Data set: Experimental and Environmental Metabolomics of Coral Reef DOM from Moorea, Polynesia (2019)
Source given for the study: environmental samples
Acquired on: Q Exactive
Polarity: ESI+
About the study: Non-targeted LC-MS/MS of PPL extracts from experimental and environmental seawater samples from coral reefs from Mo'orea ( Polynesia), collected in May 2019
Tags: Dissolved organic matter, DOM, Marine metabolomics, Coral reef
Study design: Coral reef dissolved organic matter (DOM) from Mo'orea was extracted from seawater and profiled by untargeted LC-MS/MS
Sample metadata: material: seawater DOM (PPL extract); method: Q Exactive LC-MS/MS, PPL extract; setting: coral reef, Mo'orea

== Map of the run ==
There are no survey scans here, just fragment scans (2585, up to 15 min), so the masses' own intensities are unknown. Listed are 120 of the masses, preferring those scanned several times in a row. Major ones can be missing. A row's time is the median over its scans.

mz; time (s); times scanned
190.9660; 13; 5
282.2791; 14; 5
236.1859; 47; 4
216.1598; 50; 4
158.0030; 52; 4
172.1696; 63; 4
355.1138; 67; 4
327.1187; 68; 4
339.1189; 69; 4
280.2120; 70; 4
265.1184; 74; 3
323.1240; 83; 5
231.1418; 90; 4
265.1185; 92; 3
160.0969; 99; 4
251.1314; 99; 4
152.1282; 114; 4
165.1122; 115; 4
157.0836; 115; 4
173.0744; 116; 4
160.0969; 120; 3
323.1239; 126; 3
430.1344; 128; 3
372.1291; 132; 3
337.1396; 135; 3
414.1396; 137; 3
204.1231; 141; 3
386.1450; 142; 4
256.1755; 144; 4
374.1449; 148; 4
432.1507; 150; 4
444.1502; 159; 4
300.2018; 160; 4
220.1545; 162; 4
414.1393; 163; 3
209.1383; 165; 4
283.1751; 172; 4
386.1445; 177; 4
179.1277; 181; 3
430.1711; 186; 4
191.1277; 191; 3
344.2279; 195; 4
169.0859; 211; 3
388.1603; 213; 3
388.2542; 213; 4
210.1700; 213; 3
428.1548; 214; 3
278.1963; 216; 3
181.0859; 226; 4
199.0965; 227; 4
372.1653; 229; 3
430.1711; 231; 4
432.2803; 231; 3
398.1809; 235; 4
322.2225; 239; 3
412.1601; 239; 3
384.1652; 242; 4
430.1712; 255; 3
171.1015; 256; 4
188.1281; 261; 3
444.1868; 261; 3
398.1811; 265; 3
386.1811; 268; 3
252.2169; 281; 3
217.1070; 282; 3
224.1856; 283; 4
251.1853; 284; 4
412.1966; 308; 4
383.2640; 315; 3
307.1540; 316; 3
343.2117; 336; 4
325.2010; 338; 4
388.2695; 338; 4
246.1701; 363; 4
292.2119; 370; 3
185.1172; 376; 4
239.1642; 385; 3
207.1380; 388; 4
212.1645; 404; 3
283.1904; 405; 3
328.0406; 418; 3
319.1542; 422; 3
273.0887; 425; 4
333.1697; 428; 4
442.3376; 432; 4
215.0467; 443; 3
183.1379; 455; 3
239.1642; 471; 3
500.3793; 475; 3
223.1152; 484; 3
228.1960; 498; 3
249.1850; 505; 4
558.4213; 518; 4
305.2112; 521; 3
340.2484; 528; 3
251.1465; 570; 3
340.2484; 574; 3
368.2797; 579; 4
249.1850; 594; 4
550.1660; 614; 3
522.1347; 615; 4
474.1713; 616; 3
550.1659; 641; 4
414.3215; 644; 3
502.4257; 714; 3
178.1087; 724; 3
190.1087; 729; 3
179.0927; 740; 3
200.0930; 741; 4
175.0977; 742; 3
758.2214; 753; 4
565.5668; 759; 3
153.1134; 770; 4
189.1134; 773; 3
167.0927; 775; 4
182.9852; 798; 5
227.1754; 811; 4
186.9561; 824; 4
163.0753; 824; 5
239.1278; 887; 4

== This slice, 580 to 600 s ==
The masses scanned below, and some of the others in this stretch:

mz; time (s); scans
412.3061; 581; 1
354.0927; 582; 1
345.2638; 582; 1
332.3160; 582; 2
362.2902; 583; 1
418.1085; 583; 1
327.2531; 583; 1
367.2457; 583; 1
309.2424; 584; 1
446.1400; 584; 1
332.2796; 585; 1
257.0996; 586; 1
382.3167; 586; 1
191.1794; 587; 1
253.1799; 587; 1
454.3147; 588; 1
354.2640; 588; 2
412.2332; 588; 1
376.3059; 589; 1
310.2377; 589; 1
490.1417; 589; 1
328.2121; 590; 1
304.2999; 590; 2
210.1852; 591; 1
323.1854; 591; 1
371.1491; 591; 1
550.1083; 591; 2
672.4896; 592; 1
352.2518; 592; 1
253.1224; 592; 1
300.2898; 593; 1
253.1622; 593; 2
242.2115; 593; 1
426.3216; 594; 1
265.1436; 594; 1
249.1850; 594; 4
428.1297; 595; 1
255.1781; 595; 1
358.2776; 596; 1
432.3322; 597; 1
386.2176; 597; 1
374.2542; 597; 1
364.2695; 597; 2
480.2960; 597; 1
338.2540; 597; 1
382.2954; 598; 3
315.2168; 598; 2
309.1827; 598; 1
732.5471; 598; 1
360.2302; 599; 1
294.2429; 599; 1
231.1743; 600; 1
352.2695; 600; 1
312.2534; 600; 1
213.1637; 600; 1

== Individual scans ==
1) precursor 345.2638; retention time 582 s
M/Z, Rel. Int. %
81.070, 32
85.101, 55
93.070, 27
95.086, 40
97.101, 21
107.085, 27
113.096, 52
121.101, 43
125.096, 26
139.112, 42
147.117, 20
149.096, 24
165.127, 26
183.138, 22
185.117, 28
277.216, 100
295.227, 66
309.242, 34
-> A weak lead: FA 18:1;O3 methyl ester, C19H36O5, [M+H]+. Estimated probability 0.54.
Fragment ions: 81.070 C6H9+ | 85.101 C6H13+ | 93.070 C7H9+ | 95.086 C7H11+ | 97.101 C7H13+ | 107.085 C8H11+ | 113.096 C7H13O+ | 125.096 C8H13O+ | 139.112 C9H15O+ | 147.117 C11H15+ | 149.096 C10H13O+ | 165.127 C11H17O+ | 183.138 C11H19O2+ | 185.117 C10H17O3+ | 277.216 C18H29O2+ | 295.227 C18H31O3+ | 309.242 C19H33O3+ loss of 2 H2O

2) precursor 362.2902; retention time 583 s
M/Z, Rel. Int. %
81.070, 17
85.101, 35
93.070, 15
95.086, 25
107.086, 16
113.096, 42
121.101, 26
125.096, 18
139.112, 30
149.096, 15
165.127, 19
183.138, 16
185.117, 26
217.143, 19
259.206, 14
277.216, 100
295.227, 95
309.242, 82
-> Comes out with scan 1, and together they fit one molecule, C19H36O5, as [M+H]+ there and [M+NH4]+ here. A weak lead: FA 18:1;O3 methyl ester, C19H36O5, [M+NH4]+. Estimated probability 0.56.
Fragment ions: 81.070 C6H9+ | 85.101 C6H13+ | 93.070 C7H9+ | 95.086 C7H11+ | 107.086 C8H11+ | 113.096 C7H13O+ | 125.096 C8H13O+ | 139.112 C9H15O+ | 149.096 C10H13O+ | 165.127 C11H17O+ | 183.138 C11H19O2+ | 185.117 C10H17O3+ | 217.143 C11H21O4+ | 259.206 C18H27O+ | 277.216 C18H29O2+ | 295.227 C18H31O3+ | 309.242 C19H33O3+ loss of 2 H2O + NH3

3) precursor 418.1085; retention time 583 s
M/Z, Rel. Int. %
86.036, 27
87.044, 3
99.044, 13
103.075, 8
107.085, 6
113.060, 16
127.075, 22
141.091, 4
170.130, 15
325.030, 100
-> By mass alone: 127.075 C7H11O2+, 113.060 C6H9O2+, 107.085 C8H11+, 103.075 C5H11O2+, 99.044 C5H7O2+. Formula candidates: C15H20N3O11+, score 0.08. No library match.

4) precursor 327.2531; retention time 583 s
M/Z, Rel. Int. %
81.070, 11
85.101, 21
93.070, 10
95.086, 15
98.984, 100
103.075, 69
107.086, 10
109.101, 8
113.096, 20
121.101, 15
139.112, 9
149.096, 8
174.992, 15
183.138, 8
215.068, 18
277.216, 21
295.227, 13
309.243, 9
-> C19H35O4+; most likely C19H34O4 as [M+H]+. No structure assigned. Estimated probability 0.87.
Fragment ions: 81.070 C6H9+ | 85.101 C6H13+ | 93.070 C7H9+ | 95.086 C7H11+ | 103.075 C5H11O2+ | 107.086 C8H11+ | 109.101 C8H13+ | 113.096 C7H13O+ | 139.112 C9H15O+ | 149.096 C10H13O+ | 183.138 C11H19O2+ | 277.216 C18H29O2+ | 295.227 C18H31O3+ loss of CH4O | 309.243 C19H33O3+ loss of H2O

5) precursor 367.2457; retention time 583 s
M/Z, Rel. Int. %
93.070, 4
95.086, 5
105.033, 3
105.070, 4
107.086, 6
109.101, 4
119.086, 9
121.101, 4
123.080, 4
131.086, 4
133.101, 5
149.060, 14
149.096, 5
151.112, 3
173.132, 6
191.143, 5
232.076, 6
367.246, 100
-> Appears at about the same time as scan 1, and the two masses fit one molecule, C19H36O5, as [M+H]+ there and [M+Na]+ here. That would make the ion C19H36NaO5+.
Fragment ions: 93.070 C7H9+ | 95.086 C7H11+ | 105.033 C7H5O+ | 105.070 C8H9+ | 107.086 C8H11+ | 109.101 C8H13+ | 119.086 C9H11+ | 123.080 C8H11O+ | 131.086 C10H11+ | 133.101 C10H13+ | 149.060 C9H9O2+ | 149.096 C10H13O+ | 151.112 C10H15O+ | 173.132 C13H17+ | 191.143 C13H19O+ | 367.246 C19H36NaO5+ (precursor)

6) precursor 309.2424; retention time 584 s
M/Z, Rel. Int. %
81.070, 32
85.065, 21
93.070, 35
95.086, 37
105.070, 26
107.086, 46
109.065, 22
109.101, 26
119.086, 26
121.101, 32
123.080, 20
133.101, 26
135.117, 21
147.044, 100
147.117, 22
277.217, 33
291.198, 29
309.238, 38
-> Elutes with scan 1, and together they fit one molecule, C19H36O5, as [M+H]+ there and [M+H-2H2O]+ here. The ion is then C19H33O3+.
Fragment ions: 81.070 C6H9+ | 85.065 C5H9O+ | 93.070 C7H9+ | 95.086 C7H11+ | 105.070 C8H9+ | 107.086 C8H11+ | 109.065 C7H9O+ | 109.101 C8H13+ | 119.086 C9H11+ | 123.080 C8H11O+ | 133.101 C10H13+ | 135.117 C10H15+ | 147.117 C11H15+ | 277.217 C18H29O2+ loss of CH4O

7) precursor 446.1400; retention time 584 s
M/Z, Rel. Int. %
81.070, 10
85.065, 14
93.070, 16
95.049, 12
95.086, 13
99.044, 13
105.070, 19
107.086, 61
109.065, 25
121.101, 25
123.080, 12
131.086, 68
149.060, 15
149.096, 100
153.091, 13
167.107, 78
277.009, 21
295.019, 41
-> By mass alone: 167.107 C10H15O2+, 153.091 C9H13O2+, 149.096 C10H13O+, 131.086 C10H11+, 123.080 C8H11O+, 109.065 C7H9O+, 107.086 C8H11+, 105.070 C8H9+, 99.044 C5H7O2+, 95.086 C7H11+, 95.049 C6H7O+, 93.070 C7H9+, 85.065 C5H9O+, 81.070 C6H9+. Formula candidates: C17H24N3O11+, score 0.42. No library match.

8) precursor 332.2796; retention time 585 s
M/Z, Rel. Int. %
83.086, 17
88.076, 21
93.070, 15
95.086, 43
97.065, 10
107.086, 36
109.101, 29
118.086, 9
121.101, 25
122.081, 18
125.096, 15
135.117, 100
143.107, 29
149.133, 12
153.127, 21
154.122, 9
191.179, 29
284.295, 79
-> Ion formula probably C18H38NO4+. Estimated probability 0.89.
Fragment ions: 83.086 C6H11+ | 93.070 C7H9+ | 95.086 C7H11+ | 97.065 C6H9O+ | 107.086 C8H11+ | 109.101 C8H13+ | 125.096 C8H13O+ | 135.117 C10H15+ | 143.107 C8H15O2+ | 149.133 C11H17+ | 153.127 C10H17O+ | 154.122 C9H16NO+

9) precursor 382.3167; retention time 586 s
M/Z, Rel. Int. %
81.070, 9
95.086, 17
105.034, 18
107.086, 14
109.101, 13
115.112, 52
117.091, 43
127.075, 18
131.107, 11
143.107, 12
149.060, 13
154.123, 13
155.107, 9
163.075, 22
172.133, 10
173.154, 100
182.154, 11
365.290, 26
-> Losses from the precursor: NH3 to 365.290. By mass alone: 173.154 C10H21O2+, 172.133 C9H18NO2+, 155.107 C9H15O2+, 154.123 C9H16NO+, 143.107 C8H15O2+, 131.107 C7H15O2+, 127.075 C7H11O2+, 117.091 C6H13O2+, 115.112 C7H15O+, 109.101 C8H13+, 107.086 C8H11+, 95.086 C7H11+, 81.070 C6H9+. No formula scored well. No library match.

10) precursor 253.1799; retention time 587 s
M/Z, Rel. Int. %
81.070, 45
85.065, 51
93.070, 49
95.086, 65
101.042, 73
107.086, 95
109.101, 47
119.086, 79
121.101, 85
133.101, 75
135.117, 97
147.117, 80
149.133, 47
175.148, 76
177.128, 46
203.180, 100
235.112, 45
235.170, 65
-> The ion is C15H25O3+. Estimated probability 1.00.
Fragment ions: 81.070 C6H9+ | 85.065 C5H9O+ | 93.070 C7H9+ | 95.086 C7H11+ | 107.086 C8H11+ | 109.101 C8H13+ | 119.086 C9H11+ | 133.101 C10H13+ | 135.117 C10H15+ | 147.117 C11H15+ | 149.133 C11H17+ | 175.148 C13H19+ loss of C2H6O3 | 177.128 C12H17O+ loss of C3H8O2 | 235.170 C15H23O2+ loss of H2O

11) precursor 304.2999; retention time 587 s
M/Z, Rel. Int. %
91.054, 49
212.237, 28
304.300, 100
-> Benzododecinium, CCCCCCCCCCCC[N+](C)(C)Cc1ccccc1 or a close isomer (C21H38N, [M]+). Estimated probability 0.97. Class: Benzene and substituted derivatives.
Fragment ions: 91.054 C7H7+ | 212.237 C14H30N+ loss of C7H8 | 304.300 C21H38N+ (precursor)

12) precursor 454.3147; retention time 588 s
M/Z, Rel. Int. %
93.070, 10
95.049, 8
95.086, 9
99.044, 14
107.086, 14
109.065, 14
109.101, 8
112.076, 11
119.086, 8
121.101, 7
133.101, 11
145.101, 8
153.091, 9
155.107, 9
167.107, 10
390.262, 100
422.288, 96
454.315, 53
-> Ion formula probably C25H44NO6+. This scan alone may not settle the call.

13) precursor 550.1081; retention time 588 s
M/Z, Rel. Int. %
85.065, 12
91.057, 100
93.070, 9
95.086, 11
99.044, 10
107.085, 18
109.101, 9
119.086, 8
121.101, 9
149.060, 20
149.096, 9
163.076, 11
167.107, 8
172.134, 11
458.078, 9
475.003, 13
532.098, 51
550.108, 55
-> Losses from the precursor: H2O to 532.098. Formula candidates: C17H28NO17S+, score 0.53. If C17H28NO17S+: fragments: 532.098 C17H26NO16S+, 458.078 C14H20NO16+, 172.134 C9H18NO2+, 167.107 C10H15O2+, 163.076 C10H11O2+, 149.096 C10H13O+, 149.060 C9H9O2+, 119.086 C9H11+, 109.101 C8H13+, 107.085 C8H11+, 99.044 C5H7O2+, 95.086 C7H11+, 93.070 C7H9+, 91.057 C4H11S+, 85.065 C5H9O+. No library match.

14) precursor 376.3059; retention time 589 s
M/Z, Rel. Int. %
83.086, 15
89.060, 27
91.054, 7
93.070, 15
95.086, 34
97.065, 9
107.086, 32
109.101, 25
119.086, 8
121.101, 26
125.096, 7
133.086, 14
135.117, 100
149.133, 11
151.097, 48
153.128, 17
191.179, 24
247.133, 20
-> C20H42NO5+; most likely C20H38O5 as [M+NH4]+. No structure assigned. Estimated probability 0.89.
Fragment ions: 83.086 C6H11+ | 91.054 C7H7+ | 93.070 C7H9+ | 95.086 C7H11+ | 97.065 C6H9O+ | 107.086 C8H11+ | 109.101 C8H13+ | 119.086 C9H11+ | 125.096 C8H13O+ | 135.117 C10H15+ | 149.133 C11H17+ | 151.097 C6H15O4+ | 153.128 C10H17O+ | 191.179 C14H23+

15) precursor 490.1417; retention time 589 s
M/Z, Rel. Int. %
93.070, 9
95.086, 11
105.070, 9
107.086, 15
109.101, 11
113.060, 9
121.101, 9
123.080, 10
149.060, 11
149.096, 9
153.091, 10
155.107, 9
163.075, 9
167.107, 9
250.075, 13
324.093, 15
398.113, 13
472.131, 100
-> Losses from the precursor: H2O to 472.131. By mass alone: 167.107 C10H15O2+, 155.107 C9H15O2+, 153.091 C9H13O2+, 149.096 C10H13O+, 123.080 C8H11O+, 113.060 C6H9O2+, 109.101 C8H13+, 107.086 C8H11+, 105.070 C8H9+, 95.086 C7H11+, 93.070 C7H9+. No formula scored well. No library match.

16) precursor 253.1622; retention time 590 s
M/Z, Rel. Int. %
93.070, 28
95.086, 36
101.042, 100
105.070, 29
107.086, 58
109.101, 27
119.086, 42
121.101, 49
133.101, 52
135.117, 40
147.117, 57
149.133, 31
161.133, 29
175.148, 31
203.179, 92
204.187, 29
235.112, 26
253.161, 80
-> Ion formula probably C15H25OS+. This scan alone may not settle the call. Estimated probability 0.74.
Fragment ions: 93.070 C7H9+ | 95.086 C7H11+ | 101.042 C5H9S+ | 105.070 C8H9+ | 107.086 C8H11+ | 109.101 C8H13+ | 119.086 C9H11+ | 133.101 C10H13+ | 135.117 C10H15+ | 147.117 C11H15+ | 149.133 C11H17+ | 161.133 C12H17+ loss of C3H8OS | 175.148 C13H19+ loss of C2H6OS | 203.179 C15H23+ loss of H2OS | 204.187 C15H24+• | 253.161 C15H25OS+ (precursor)

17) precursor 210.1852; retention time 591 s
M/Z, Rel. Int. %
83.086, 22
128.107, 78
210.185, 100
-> C13H24NO+; most likely C13H23NO as [M+H]+. No structure assigned. Estimated probability 0.97.
Fragment ions: 83.086 C6H11+ | 128.107 C7H14NO+ loss of C6H10 | 210.185 C13H24NO+ (precursor)
Candidates for C13H23NO [M+H]+, with the chance of each: 0.40 N,N-dicyclohexylformamide, O=CN(C1CCCCC1)C1CCCCC1 | 0.07 N-cyclohexylcyclohexanecarboxamide, O=C(NC1CCCCC1)C1CCCCC1 | 0.53 something else

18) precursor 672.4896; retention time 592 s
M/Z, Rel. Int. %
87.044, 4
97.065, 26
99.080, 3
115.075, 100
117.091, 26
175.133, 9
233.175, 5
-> C33H70NO12+; most likely C33H66O12 as [M+NH4]+. No structure assigned. Estimated probability 0.85.
Fragment ions: 87.044 C4H7O2+ | 97.065 C6H9O+ | 115.075 C6H11O2+ | 117.091 C6H13O2+ | 175.133 C9H19O3+ | 233.175 C12H25O4+
Candidates for C33H66O12 [M+NH4]+, with the chance of each: 0.13 CC(O)COC(C)COC(C)COC(C)COC(C)COC(C)COC(C)COC(C)COC(C)COC(C)COCC1CO1 (in silico) | 0.87 something else

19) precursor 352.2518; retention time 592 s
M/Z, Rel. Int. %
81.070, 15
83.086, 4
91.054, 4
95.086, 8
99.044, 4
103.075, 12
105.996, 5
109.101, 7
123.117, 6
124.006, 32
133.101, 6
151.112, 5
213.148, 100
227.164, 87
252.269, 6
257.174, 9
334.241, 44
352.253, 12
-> C17H38NO4S+; most likely C17H37NO4S as [M+H]+. No structure assigned. Much of the strong signal is not assigned to this ion.

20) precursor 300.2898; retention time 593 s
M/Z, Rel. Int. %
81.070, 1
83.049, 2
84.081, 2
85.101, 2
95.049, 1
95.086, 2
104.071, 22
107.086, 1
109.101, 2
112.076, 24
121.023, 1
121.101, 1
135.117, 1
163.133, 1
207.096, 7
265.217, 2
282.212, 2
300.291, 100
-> C18H38NO2+; most likely C18H37NO2 as [M+H]+. No structure assigned. Estimated probability 0.83.
Fragment ions: 81.070 C6H9+ | 83.049 C5H7O+ | 84.081 C5H10N+ | 85.101 C6H13+ | 95.049 C6H7O+ | 95.086 C7H11+ | 104.071 C4H10NO2+ | 107.086 C8H11+ | 109.101 C8H13+ | 112.076 C6H10NO+ | 135.117 C10H15+ | 300.291 C18H38NO2+ (precursor)

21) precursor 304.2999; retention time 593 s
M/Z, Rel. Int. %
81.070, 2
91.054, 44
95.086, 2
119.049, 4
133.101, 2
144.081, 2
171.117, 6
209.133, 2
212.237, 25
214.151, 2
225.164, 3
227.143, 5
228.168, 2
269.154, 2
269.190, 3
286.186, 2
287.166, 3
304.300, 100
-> The ion is C21H38N+. Estimated probability 0.95. Class: Benzene and substituted derivatives. This scan alone may not settle the call.
Fragment ions: 81.070 C6H9+ | 91.054 C7H7+ | 95.086 C7H11+ | 133.101 C10H13+ | 212.237 C14H30N+ loss of C7H8 | 304.300 C21H38N+ (precursor)

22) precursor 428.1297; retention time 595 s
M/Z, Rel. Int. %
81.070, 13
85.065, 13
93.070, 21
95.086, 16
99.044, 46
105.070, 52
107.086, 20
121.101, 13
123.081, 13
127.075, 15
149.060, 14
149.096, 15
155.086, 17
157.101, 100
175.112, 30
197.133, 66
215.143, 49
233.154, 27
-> Formula candidates: C17H22N3O10+, score 0.85. If right, neutral C17H21N3O10, [M+H]+. If C17H22N3O10+: fragments: 233.154 C15H21O2+, 215.143 C15H19O+, 197.133 C15H17+, 175.112 C12H15O+, 157.101 C12H13+, 155.086 C12H11+, 149.096 C10H13O+, 149.060 C9H9O2+, 127.075 C7H11O2+, 123.081 C8H11O+, 107.086 C8H11+, 105.070 C8H9+, 99.044 C5H7O2+, 95.086 C7H11+, 93.070 C7H9+, 85.065 C5H9O+, 81.070 C6H9+. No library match.

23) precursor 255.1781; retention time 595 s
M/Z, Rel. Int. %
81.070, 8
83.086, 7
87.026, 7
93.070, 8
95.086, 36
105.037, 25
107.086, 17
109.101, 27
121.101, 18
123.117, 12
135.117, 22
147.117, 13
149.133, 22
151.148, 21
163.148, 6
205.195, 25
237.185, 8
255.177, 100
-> Ion formula probably C15H27OS+. Estimated probability 0.76.
Fragment ions: 81.070 C6H9+ | 83.086 C6H11+ | 87.026 C4H7S+ | 93.070 C7H9+ | 95.086 C7H11+ | 105.037 C4H9OS+ | 107.086 C8H11+ | 109.101 C8H13+ | 123.117 C9H15+ | 135.117 C10H15+ | 147.117 C11H15+ | 149.133 C11H17+ | 151.148 C11H19+ | 163.148 C12H19+ loss of C3H8OS | 205.195 C15H25+ loss of H2OS | 255.177 C15H27OS+ (precursor)

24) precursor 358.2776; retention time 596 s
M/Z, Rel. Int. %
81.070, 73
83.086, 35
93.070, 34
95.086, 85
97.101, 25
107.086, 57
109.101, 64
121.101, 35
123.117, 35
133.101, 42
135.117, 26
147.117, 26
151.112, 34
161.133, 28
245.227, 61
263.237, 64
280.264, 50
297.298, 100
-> By mass alone: 151.112 C10H15O+, 147.117 C11H15+, 135.117 C10H15+, 133.101 C10H13+, 123.117 C9H15+, 109.101 C8H13+, 107.086 C8H11+, 97.101 C7H13+, 95.086 C7H11+, 93.070 C7H9+, 83.086 C6H11+, 81.070 C6H9+. No formula scored well. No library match.

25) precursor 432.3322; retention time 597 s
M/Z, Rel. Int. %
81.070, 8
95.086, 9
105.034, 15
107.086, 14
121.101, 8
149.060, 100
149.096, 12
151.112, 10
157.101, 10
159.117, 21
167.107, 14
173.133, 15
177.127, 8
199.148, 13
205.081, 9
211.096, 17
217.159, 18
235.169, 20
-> Ion formula probably C23H46NO6+. This ion alone may not settle the call. Estimated probability 0.75.
Fragment ions: 81.070 C6H9+ | 95.086 C7H11+ | 105.034 C7H5O+ | 107.086 C8H11+ | 149.060 C9H9O2+ | 149.096 C10H13O+ | 151.112 C10H15O+ | 157.101 C12H13+ | 159.117 C12H15+ | 167.107 C10H15O2+ | 173.133 C13H17+ | 177.127 C12H17O+ | 199.148 C15H19+ | 211.096 C11H15O4+ | 217.159 C15H21O+ | 235.169 C15H23O2+

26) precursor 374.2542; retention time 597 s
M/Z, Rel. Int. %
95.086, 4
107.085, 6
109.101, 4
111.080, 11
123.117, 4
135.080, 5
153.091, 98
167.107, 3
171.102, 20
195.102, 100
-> C19H36NO6+; most likely C19H32O6 as [M+NH4]+. No structure assigned. Estimated probability 0.88.
Fragment ions: 107.085 C8H11+ | 109.101 C8H13+ | 111.080 C7H11O+ | 135.080 C9H11O+ | 153.091 C9H13O2+ | 171.102 C9H15O3+ | 195.102 C11H15O3+

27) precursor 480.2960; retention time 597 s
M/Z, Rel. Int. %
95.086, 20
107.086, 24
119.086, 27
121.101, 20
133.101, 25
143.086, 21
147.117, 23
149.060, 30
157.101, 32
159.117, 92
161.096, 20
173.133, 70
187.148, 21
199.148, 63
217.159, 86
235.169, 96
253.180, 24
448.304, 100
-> C26H42NO7+; most likely C26H38O7 as [M+NH4]+. No structure assigned. Estimated probability 0.97. Class: Prenol lipids.
Fragment ions: 95.086 C7H11+ | 107.086 C8H11+ | 119.086 C9H11+ | 133.101 C10H13+ | 143.086 C11H11+ | 147.117 C11H15+ | 149.060 C9H9O2+ | 157.101 C12H13+ | 159.117 C12H15+ | 161.096 C11H13O+ | 173.133 C13H17+ | 187.148 C14H19+ | 199.148 C15H19+ | 217.159 C15H21O+ | 235.169 C15H23O2+ | 253.180 C15H25O3+

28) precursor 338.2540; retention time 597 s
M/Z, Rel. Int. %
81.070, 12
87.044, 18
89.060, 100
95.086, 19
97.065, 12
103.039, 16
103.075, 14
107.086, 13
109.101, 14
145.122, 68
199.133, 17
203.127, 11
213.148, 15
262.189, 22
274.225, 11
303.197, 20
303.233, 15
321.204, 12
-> C16H36NO6+; most likely C16H32O6 as [M+NH4]+. No structure assigned. Estimated probability 0.83.
Fragment ions: 81.070 C6H9+ | 87.044 C4H7O2+ | 89.060 C4H9O2+ | 95.086 C7H11+ | 97.065 C6H9O+ | 103.039 C4H7O3+ | 103.075 C5H11O2+ | 107.086 C8H11+ | 109.101 C8H13+ | 145.122 C8H17O2+

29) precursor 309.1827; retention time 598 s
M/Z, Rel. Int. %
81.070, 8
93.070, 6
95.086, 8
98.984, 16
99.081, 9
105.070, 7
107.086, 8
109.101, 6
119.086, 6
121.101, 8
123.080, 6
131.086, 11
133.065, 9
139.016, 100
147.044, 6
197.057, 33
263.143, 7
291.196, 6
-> Ion formula probably C14H30O5P+. Estimated probability 0.59.
Fragment ions: 81.070 C6H9+ | 93.070 C7H9+ | 95.086 C7H11+ | 98.984 H4O4P+ | 99.081 C6H11O+ | 105.070 C8H9+ | 107.086 C8H11+ | 109.101 C8H13+ | 119.086 C9H11+ | 123.080 C8H11O+ | 131.086 C10H11+ | 133.065 C9H9O+ | 139.016 C3H8O4P+ | 197.057 C6H14O5P+

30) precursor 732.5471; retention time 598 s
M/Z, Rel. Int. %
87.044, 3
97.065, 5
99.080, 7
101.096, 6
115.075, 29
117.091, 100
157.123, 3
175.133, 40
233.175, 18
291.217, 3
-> Likely PPG (12), CC(O)COC(C)COC(C)COC(C)COC(C)COC(C)COC(C)COC(C)COC(C)COC(C)COC(C)COC(C)CO (C36H74O13, [M+NH4]+). Estimated probability 0.89. Class: Organooxygen compounds.
Fragment ions: 97.065 C6H9O+ | 99.080 C6H11O+ | 101.096 C6H13O+ | 115.075 C6H11O2+ | 117.091 C6H13O2+ | 175.133 C9H19O3+ | 233.175 C12H25O4+
Candidates for C36H74O13 [M+NH4]+, with the chance of each: 0.89 PPG (12), CC(O)COC(C)COC(C)COC(C)COC(C)COC(C)COC(C)COC(C)COC(C)COC(C)COC(C)COC(C)CO | 0.11 something else

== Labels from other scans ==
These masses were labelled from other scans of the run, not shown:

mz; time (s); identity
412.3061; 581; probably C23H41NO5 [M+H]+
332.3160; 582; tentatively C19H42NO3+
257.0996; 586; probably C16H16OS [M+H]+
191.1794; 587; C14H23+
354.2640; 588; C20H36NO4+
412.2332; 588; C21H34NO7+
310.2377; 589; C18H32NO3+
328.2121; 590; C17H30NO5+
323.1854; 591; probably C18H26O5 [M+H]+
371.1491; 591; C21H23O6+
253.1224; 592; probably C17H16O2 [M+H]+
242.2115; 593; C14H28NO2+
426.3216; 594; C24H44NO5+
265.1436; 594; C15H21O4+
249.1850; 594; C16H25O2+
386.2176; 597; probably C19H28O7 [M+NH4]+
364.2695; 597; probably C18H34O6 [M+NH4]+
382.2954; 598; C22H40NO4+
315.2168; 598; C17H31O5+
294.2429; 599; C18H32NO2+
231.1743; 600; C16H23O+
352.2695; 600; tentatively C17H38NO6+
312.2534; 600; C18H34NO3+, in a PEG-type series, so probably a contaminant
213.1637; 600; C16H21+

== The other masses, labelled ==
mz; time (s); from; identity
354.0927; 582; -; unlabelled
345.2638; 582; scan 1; tentatively FA 18:1;O3 methyl ester, C19H36O5 [M+H]+
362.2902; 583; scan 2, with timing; probably [M+NH4]+ of the molecule that gives 345.2638 (tentatively FA 18:1;O3 methyl ester)
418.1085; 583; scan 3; unlabelled
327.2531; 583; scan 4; probably C19H34O4 [M+H]+
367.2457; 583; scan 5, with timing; probably [M+Na]+ of the molecule that gives 345.2638 (tentatively FA 18:1;O3 methyl ester)
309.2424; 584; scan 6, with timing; probably [M+H-2H2O]+ of the molecule that gives 345.2638 (tentatively FA 18:1;O3 methyl ester)
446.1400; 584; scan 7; unlabelled
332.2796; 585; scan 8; tentatively C18H38NO4+
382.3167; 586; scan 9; unlabelled
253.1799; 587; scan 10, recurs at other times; C15H25O3+ (perhaps background, or a peak's tail)
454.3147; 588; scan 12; tentatively C25H44NO6+
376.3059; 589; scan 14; probably C20H38O5 [M+NH4]+
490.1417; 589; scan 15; unlabelled
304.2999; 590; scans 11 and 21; Benzododecinium or an isomer, C21H38N [M]+, usually a lab contaminant
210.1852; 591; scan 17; probably C13H23NO [M+H]+
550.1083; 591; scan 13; unlabelled
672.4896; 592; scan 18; probably C33H66O12 [M+NH4]+
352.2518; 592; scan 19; probably C17H37NO4S [M+H]+ (the spectrum may be mixed)
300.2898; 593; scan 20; probably C18H37NO2 [M+H]+
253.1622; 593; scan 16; tentatively C15H25OS+
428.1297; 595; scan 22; unlabelled
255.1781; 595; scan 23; tentatively C15H27OS+
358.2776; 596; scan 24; unlabelled
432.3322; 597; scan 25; tentatively C23H46NO6+
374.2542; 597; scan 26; probably C19H32O6 [M+NH4]+
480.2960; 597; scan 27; probably C26H38O7 [M+NH4]+
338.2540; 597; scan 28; probably C16H32O6 [M+NH4]+
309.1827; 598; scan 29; tentatively C14H30O5P+
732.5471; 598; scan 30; likely PPG (12), C36H74O13 [M+NH4]+, usually a lab contaminant
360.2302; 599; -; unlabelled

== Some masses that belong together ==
- At 582 s, 4 masses probably come from one molecule, tentatively FA 18:1;O3 methyl ester (C19H36O5): 345.2638 [M+H]+, 367.2457 [M+Na]+, 362.2902 [M+NH4]+ and 309.2424 [M+H-2H2O]+.